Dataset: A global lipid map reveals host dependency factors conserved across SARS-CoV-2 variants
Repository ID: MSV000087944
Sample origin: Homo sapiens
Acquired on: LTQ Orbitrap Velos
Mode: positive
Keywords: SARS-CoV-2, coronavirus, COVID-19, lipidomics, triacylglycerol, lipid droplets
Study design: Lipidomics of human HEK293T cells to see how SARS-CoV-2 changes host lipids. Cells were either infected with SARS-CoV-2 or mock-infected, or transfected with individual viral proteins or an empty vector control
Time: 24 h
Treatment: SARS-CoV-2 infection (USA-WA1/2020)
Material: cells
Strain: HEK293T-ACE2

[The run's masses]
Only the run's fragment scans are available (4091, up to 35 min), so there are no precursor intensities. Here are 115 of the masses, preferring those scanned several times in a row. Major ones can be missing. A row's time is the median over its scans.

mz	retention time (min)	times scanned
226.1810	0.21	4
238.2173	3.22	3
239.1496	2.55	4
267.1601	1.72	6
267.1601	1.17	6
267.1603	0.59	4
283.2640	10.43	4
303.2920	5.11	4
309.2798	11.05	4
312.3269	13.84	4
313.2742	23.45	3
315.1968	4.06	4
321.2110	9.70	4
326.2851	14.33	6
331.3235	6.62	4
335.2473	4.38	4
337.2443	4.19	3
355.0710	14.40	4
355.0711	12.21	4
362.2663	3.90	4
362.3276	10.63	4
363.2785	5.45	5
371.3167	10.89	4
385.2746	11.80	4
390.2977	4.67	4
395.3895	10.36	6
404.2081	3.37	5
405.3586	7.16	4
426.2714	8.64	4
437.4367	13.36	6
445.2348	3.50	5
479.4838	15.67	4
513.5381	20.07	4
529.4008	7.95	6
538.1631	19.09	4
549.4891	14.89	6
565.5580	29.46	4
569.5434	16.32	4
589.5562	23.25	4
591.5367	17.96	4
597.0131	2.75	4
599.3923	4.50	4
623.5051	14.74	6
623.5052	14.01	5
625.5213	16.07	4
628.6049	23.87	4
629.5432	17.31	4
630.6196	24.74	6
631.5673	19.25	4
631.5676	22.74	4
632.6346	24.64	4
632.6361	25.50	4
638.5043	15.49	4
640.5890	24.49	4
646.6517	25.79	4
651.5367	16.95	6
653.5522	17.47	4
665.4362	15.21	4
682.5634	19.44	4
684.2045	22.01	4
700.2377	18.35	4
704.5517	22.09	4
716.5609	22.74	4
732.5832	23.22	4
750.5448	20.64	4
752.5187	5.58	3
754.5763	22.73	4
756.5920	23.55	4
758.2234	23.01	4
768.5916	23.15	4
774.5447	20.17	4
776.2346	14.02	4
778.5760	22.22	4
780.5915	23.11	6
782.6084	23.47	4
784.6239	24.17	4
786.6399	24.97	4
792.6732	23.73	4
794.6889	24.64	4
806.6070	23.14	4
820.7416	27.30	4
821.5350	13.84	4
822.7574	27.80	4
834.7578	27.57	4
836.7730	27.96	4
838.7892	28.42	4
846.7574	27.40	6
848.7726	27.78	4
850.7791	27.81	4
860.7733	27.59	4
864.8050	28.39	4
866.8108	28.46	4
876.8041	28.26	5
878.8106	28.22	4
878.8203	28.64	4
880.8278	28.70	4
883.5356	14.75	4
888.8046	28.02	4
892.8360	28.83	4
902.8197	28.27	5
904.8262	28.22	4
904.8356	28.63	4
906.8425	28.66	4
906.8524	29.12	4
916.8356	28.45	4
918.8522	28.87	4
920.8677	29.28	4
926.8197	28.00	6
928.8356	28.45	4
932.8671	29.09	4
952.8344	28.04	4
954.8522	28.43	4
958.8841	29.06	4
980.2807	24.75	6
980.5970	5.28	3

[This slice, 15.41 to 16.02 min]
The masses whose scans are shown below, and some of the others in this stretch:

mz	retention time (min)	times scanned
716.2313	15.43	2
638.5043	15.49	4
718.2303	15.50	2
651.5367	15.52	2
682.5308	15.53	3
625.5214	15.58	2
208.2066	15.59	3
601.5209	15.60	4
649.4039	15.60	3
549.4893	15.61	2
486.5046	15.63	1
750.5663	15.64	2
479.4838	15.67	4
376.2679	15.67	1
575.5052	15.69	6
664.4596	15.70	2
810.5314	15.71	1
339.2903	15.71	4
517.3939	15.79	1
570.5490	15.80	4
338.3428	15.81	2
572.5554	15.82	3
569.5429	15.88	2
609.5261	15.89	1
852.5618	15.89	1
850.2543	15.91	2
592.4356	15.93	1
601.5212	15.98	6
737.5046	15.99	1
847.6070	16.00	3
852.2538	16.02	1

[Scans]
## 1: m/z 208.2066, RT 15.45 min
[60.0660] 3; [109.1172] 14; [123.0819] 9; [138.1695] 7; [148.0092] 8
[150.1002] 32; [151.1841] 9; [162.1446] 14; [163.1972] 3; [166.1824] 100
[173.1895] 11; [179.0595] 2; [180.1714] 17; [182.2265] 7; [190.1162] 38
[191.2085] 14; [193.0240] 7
Best ion formula, uncertain: C14H26N+. This scan alone may not settle the call. Some main peaks are unassigned, so the spectrum may be mixed.

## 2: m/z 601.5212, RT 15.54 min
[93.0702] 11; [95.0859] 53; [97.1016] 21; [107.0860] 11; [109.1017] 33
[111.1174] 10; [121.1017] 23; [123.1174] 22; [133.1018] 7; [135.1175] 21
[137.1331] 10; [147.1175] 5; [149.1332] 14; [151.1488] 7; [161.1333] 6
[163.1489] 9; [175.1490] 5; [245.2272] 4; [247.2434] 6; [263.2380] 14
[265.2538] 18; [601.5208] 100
C39H69O4+; most likely C39H70O5 as [M+H-H2O]+. No structure assigned.
Assigned peaks: 601.5208: C39H69O4+ (precursor); 265.2538: C18H33O+; 263.2380: C18H31O+; 247.2434: C18H31+; 245.2272: C18H29+; 175.1490: C13H19+; 163.1489: C12H19+; 161.1333: C12H17+; 151.1488: C11H19+; 149.1332: C11H17+; 147.1175: C11H15+; 137.1331: C10H17+; 135.1175: C10H15+; 133.1018: C10H13+; 123.1174: C9H15+; 121.1017: C9H13+; 111.1174: C8H15+; 109.1017: C8H13+; 107.0860: C8H11+; 97.1016: C7H13+; 95.0859: C7H11+; 93.0702: C7H9+

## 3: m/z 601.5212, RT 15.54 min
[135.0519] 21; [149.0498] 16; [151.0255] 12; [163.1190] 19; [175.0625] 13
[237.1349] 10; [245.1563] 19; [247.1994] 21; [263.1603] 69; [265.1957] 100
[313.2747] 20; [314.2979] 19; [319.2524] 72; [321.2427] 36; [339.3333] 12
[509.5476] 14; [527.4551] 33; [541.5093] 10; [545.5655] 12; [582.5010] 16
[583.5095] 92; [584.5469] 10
Best ion formula, uncertain: C39H69O4+.

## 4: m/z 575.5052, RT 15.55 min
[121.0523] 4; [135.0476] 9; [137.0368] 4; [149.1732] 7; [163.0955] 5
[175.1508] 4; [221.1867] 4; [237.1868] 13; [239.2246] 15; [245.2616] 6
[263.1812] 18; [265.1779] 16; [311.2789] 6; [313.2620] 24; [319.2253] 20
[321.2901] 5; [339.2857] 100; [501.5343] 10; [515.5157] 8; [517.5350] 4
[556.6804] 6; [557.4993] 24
Best ion formula, uncertain: C37H67O4+. Some main peaks are unassigned, so the spectrum may be mixed.

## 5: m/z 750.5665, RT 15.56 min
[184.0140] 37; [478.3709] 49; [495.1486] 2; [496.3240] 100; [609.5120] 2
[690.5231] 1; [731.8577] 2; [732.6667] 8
Best ion formula, uncertain: C40H81NO9P+. This scan alone may not settle the call. Some main peaks are unassigned, so the spectrum may be mixed.

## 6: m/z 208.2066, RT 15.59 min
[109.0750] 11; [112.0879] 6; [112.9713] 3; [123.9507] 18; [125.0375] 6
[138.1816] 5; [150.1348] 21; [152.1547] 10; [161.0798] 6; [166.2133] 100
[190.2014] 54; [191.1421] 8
Best ion formula, uncertain: C14H26N+. Some main peaks are unassigned, so the spectrum may be mixed.

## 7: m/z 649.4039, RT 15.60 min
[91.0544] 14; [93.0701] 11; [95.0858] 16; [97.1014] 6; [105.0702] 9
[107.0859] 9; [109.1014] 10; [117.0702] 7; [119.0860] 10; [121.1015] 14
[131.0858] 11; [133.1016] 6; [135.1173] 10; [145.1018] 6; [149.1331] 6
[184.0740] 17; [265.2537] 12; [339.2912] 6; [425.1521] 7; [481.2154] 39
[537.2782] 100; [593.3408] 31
Mass differences fit C4H8 to 593.3408. Low-mass fragments fit 149.1331 C11H17+, 145.1018 C11H13+, 135.1173 C10H15+, 133.1016 C10H13+, 131.0858 C10H11+, 121.1015 C9H13+, 119.0860 C9H11+, 117.0702 C9H9+, 109.1014 C8H13+, 107.0859 C8H11+, 105.0702 C8H9+, 97.1014 C7H13+, 95.0858 C7H11+, 93.0701 C7H9+, 91.0544 C7H7+. Formula candidates: C40H58O5P+ 0.24. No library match.

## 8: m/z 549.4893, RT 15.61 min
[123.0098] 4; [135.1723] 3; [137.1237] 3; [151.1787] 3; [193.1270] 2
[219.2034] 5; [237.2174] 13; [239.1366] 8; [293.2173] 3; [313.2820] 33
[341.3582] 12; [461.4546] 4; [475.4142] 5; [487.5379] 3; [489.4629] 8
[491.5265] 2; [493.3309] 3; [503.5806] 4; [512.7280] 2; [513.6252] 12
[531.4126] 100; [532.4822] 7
Ion formula C35H65O4+; adduct and structure open. This scan alone may not settle the call. Some main peaks are unassigned, so the spectrum may be mixed.

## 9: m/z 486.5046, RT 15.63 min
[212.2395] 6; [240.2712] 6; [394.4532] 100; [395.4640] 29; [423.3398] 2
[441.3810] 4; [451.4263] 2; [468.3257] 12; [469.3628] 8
Best ion formula, uncertain: C34H64N+.

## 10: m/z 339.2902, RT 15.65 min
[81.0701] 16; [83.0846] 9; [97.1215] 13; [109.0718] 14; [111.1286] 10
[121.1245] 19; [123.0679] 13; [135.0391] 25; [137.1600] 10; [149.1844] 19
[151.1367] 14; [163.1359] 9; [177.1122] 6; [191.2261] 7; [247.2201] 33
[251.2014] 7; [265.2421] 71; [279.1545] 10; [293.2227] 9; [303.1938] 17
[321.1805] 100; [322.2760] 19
Ion formula C21H39O3+; adduct and structure open. This scan alone may not settle the call. Some main peaks are unassigned, so the spectrum may be mixed.

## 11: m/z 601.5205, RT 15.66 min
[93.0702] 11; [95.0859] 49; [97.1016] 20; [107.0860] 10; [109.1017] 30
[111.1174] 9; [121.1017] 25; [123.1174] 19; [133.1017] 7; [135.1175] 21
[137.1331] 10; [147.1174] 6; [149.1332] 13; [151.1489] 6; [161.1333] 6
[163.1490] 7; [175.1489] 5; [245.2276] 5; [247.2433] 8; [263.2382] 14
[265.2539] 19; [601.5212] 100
C39H69O4+; most likely C39H70O5 as [M+H-H2O]+. No structure assigned.
Assigned peaks: 601.5212: C39H69O4+ (precursor); 265.2539: C18H33O+; 263.2382: C18H31O+; 247.2433: C18H31+; 245.2276: C18H29+; 175.1489: C13H19+; 163.1490: C12H19+; 161.1333: C12H17+; 151.1489: C11H19+; 149.1332: C11H17+; 147.1174: C11H15+; 137.1331: C10H17+; 135.1175: C10H15+; 133.1017: C10H13+; 123.1174: C9H15+; 121.1017: C9H13+; 111.1174: C8H15+; 109.1017: C8H13+; 107.0860: C8H11+; 97.1016: C7H13+; 95.0859: C7H11+; 93.0702: C7H9+

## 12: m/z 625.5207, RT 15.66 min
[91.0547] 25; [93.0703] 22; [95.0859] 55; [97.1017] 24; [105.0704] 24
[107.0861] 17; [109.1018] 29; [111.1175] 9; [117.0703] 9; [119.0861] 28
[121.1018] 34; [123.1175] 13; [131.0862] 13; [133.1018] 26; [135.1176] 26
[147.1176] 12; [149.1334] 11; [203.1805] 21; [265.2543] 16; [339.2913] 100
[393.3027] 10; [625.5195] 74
Ion formula C41H69O4+; adduct and structure open. Likely class: Glycerolipids.
Assigned peaks: 625.5195: C41H69O4+ (precursor); 393.3027: C24H41O4+; 339.2913: C21H39O3+; 265.2543: C18H33O+; 203.1805: C15H23+; 149.1334: C11H17+; 147.1176: C11H15+; 135.1176: C10H15+; 133.1018: C10H13+; 131.0862: C10H11+; 123.1175: C9H15+; 121.1018: C9H13+; 119.0861: C9H11+; 117.0703: C9H9+; 111.1175: C8H15+; 109.1018: C8H13+; 107.0861: C8H11+; 105.0704: C8H9+; 97.1017: C7H13+; 95.0859: C7H11+; 93.0703: C7H9+; 91.0547: C7H7+

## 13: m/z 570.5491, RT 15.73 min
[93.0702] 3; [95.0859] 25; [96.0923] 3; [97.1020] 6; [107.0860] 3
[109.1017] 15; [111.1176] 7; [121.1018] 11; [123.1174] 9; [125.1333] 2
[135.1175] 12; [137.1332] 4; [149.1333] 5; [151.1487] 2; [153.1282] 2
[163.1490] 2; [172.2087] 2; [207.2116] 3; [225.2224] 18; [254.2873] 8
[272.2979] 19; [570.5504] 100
Low-mass fragments fit 163.1490 C12H19+, 153.1282 C10H17O+, 151.1487 C11H19+, 149.1333 C11H17+, 137.1332 C10H17+, 135.1175 C10H15+, 125.1333 C9H17+, 123.1174 C9H15+, 121.1018 C9H13+, 111.1176 C8H15+, 109.1017 C8H13+, 107.0860 C8H11+, 97.1020 C7H13+, 95.0859 C7H11+, 93.0702 C7H9+. Formula: undetermined. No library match.

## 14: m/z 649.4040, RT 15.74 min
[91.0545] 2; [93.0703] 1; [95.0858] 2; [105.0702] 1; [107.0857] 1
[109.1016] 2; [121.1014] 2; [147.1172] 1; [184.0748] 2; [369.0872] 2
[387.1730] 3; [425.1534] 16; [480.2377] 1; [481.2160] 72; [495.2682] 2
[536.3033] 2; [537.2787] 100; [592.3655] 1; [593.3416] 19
Mass differences fit C4H8 to 593.3416. Formula candidates: C30H57N4O11+ 0.11. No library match.

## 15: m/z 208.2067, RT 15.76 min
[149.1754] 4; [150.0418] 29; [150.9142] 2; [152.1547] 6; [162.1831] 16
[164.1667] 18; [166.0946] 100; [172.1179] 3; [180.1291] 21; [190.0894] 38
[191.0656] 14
Best ion formula, uncertain: C14H26N+. Some main peaks are unassigned, so the spectrum may be mixed.

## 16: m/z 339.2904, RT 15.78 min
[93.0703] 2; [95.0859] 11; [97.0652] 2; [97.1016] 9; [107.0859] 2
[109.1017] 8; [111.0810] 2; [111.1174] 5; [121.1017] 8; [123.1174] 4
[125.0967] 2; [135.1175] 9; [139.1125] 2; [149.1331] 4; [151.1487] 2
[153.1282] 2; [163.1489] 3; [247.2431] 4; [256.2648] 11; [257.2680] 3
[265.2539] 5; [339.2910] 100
Ion formula C21H39O3+; adduct and structure open.
Assigned peaks: 339.2910: C21H39O3+ (precursor); 265.2539: C18H33O+; 247.2431: C18H31+; 163.1489: C12H19+; 153.1282: C10H17O+; 151.1487: C11H19+; 149.1331: C11H17+; 139.1125: C9H15O+; 135.1175: C10H15+; 125.0967: C8H13O+; 123.1174: C9H15+; 121.1017: C9H13+; 111.1174: C8H15+; 111.0810: C7H11O+; 109.1017: C8H13+; 107.0859: C8H11+; 97.1016: C7H13+; 97.0652: C6H9O+; 95.0859: C7H11+; 93.0703: C7H9+

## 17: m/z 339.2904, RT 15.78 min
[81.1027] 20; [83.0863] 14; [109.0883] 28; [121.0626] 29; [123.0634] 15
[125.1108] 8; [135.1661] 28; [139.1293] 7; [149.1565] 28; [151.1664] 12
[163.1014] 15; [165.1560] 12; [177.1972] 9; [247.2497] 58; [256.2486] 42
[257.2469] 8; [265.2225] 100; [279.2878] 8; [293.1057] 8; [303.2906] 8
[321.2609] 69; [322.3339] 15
Ion formula C21H39O3+; adduct and structure open. This scan alone may not settle the call. Some main peaks are unassigned, so the spectrum may be mixed.

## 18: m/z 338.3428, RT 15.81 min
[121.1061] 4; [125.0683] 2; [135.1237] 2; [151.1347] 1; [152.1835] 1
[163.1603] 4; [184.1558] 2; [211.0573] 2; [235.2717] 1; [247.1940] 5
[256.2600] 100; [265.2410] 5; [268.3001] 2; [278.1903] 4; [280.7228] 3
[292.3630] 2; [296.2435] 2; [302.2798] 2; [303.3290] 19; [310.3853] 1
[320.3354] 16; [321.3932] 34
Ion formula C22H44NO+; adduct and structure open. This scan alone may not settle the call. Some main peaks are unassigned, so the spectrum may be mixed.

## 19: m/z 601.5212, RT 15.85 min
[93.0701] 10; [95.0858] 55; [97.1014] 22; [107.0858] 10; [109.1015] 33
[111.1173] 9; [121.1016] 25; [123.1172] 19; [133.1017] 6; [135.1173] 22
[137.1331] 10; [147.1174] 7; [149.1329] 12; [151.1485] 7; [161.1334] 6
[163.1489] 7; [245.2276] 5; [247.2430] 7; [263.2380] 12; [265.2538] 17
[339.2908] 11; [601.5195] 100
C39H69O4+; most likely C39H70O5 as [M+H-H2O]+. No structure assigned.
Assigned peaks: 601.5195: C39H69O4+ (precursor); 339.2908: C21H39O3+; 265.2538: C18H33O+; 263.2380: C18H31O+; 247.2430: C18H31+; 245.2276: C18H29+; 163.1489: C12H19+; 161.1334: C12H17+; 151.1485: C11H19+; 149.1329: C11H17+; 147.1174: C11H15+; 137.1331: C10H17+; 135.1173: C10H15+; 133.1017: C10H13+; 123.1172: C9H15+; 121.1016: C9H13+; 111.1173: C8H15+; 109.1015: C8H13+; 107.0858: C8H11+; 97.1014: C7H13+; 95.0858: C7H11+; 93.0701: C7H9+

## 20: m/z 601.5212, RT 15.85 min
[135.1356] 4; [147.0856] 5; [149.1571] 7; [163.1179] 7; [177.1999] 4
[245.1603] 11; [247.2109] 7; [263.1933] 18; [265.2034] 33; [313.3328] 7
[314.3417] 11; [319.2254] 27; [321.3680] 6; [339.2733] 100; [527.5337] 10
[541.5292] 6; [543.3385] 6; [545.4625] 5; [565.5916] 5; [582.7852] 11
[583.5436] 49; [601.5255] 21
Best ion formula, uncertain: C39H69O4+. This scan alone may not settle the call. Some main peaks are unassigned, so the spectrum may be mixed.

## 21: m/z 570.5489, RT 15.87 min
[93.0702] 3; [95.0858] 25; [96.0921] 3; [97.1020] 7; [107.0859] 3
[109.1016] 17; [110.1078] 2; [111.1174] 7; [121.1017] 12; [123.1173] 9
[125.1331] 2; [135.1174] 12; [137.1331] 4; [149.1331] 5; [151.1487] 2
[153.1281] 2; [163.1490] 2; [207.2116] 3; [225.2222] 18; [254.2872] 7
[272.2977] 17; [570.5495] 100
Low-mass fragments fit 163.1490 C12H19+, 153.1281 C10H17O+, 151.1487 C11H19+, 149.1331 C11H17+, 137.1331 C10H17+, 135.1174 C10H15+, 125.1331 C9H17+, 123.1173 C9H15+, 121.1017 C9H13+, 111.1174 C8H15+, 109.1016 C8H13+, 107.0859 C8H11+, 97.1020 C7H13+, 95.0858 C7H11+, 93.0702 C7H9+. Formula: undetermined. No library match.

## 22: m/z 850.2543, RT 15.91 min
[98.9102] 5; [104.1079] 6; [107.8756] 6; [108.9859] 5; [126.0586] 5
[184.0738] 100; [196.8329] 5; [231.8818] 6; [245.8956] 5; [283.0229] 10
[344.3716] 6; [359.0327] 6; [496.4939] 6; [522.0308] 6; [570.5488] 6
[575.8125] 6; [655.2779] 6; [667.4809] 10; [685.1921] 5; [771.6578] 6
Likely siloxane background ion. This scan alone may not settle the call.

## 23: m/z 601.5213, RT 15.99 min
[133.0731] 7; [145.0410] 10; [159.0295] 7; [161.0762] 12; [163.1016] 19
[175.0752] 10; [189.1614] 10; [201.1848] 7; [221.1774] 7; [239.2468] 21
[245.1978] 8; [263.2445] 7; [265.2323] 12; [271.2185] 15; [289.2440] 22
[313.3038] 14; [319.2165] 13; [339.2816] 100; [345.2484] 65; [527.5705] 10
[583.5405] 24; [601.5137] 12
Best ion formula, uncertain: C39H69O4+. This scan alone may not settle the call. Some main peaks are unassigned, so the spectrum may be mixed.

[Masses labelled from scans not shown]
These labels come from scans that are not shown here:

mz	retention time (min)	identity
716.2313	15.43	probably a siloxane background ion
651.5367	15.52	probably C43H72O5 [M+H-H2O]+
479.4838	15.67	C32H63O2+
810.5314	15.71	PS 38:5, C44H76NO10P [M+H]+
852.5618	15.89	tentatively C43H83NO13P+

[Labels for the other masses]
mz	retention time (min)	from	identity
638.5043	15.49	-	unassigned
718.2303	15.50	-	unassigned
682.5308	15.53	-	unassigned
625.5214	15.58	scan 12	C41H69O4+
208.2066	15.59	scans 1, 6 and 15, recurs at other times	tentatively C14H26N+ (the spectrum may be mixed) (perhaps background, or a peak's tail)
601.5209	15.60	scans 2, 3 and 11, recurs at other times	probably C39H70O5 [M+H-H2O]+ (perhaps background, or a peak's tail)
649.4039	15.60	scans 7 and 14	unassigned
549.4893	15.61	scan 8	probably C35H65O4+ (the spectrum may be mixed)
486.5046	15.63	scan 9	tentatively C34H64N+
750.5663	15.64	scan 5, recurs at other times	tentatively C40H81NO9P+ (the spectrum may be mixed) (perhaps background, or a peak's tail)
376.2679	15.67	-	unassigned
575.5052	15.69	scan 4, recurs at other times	tentatively C37H67O4+ (the spectrum may be mixed) (perhaps background, or a peak's tail)
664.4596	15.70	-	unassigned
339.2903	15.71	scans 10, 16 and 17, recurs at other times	probably C21H39O3+ (the spectrum may be mixed) (perhaps background, or a peak's tail)
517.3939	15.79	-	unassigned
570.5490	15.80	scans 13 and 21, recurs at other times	unassigned (perhaps background, or a peak's tail)
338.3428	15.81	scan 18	probably C22H44NO+ (the spectrum may be mixed)
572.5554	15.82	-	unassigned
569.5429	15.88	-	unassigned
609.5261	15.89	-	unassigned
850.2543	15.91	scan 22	probably a siloxane background ion
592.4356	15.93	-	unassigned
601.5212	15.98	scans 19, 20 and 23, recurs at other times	probably C39H70O5 [M+H-H2O]+ (perhaps background, or a peak's tail)
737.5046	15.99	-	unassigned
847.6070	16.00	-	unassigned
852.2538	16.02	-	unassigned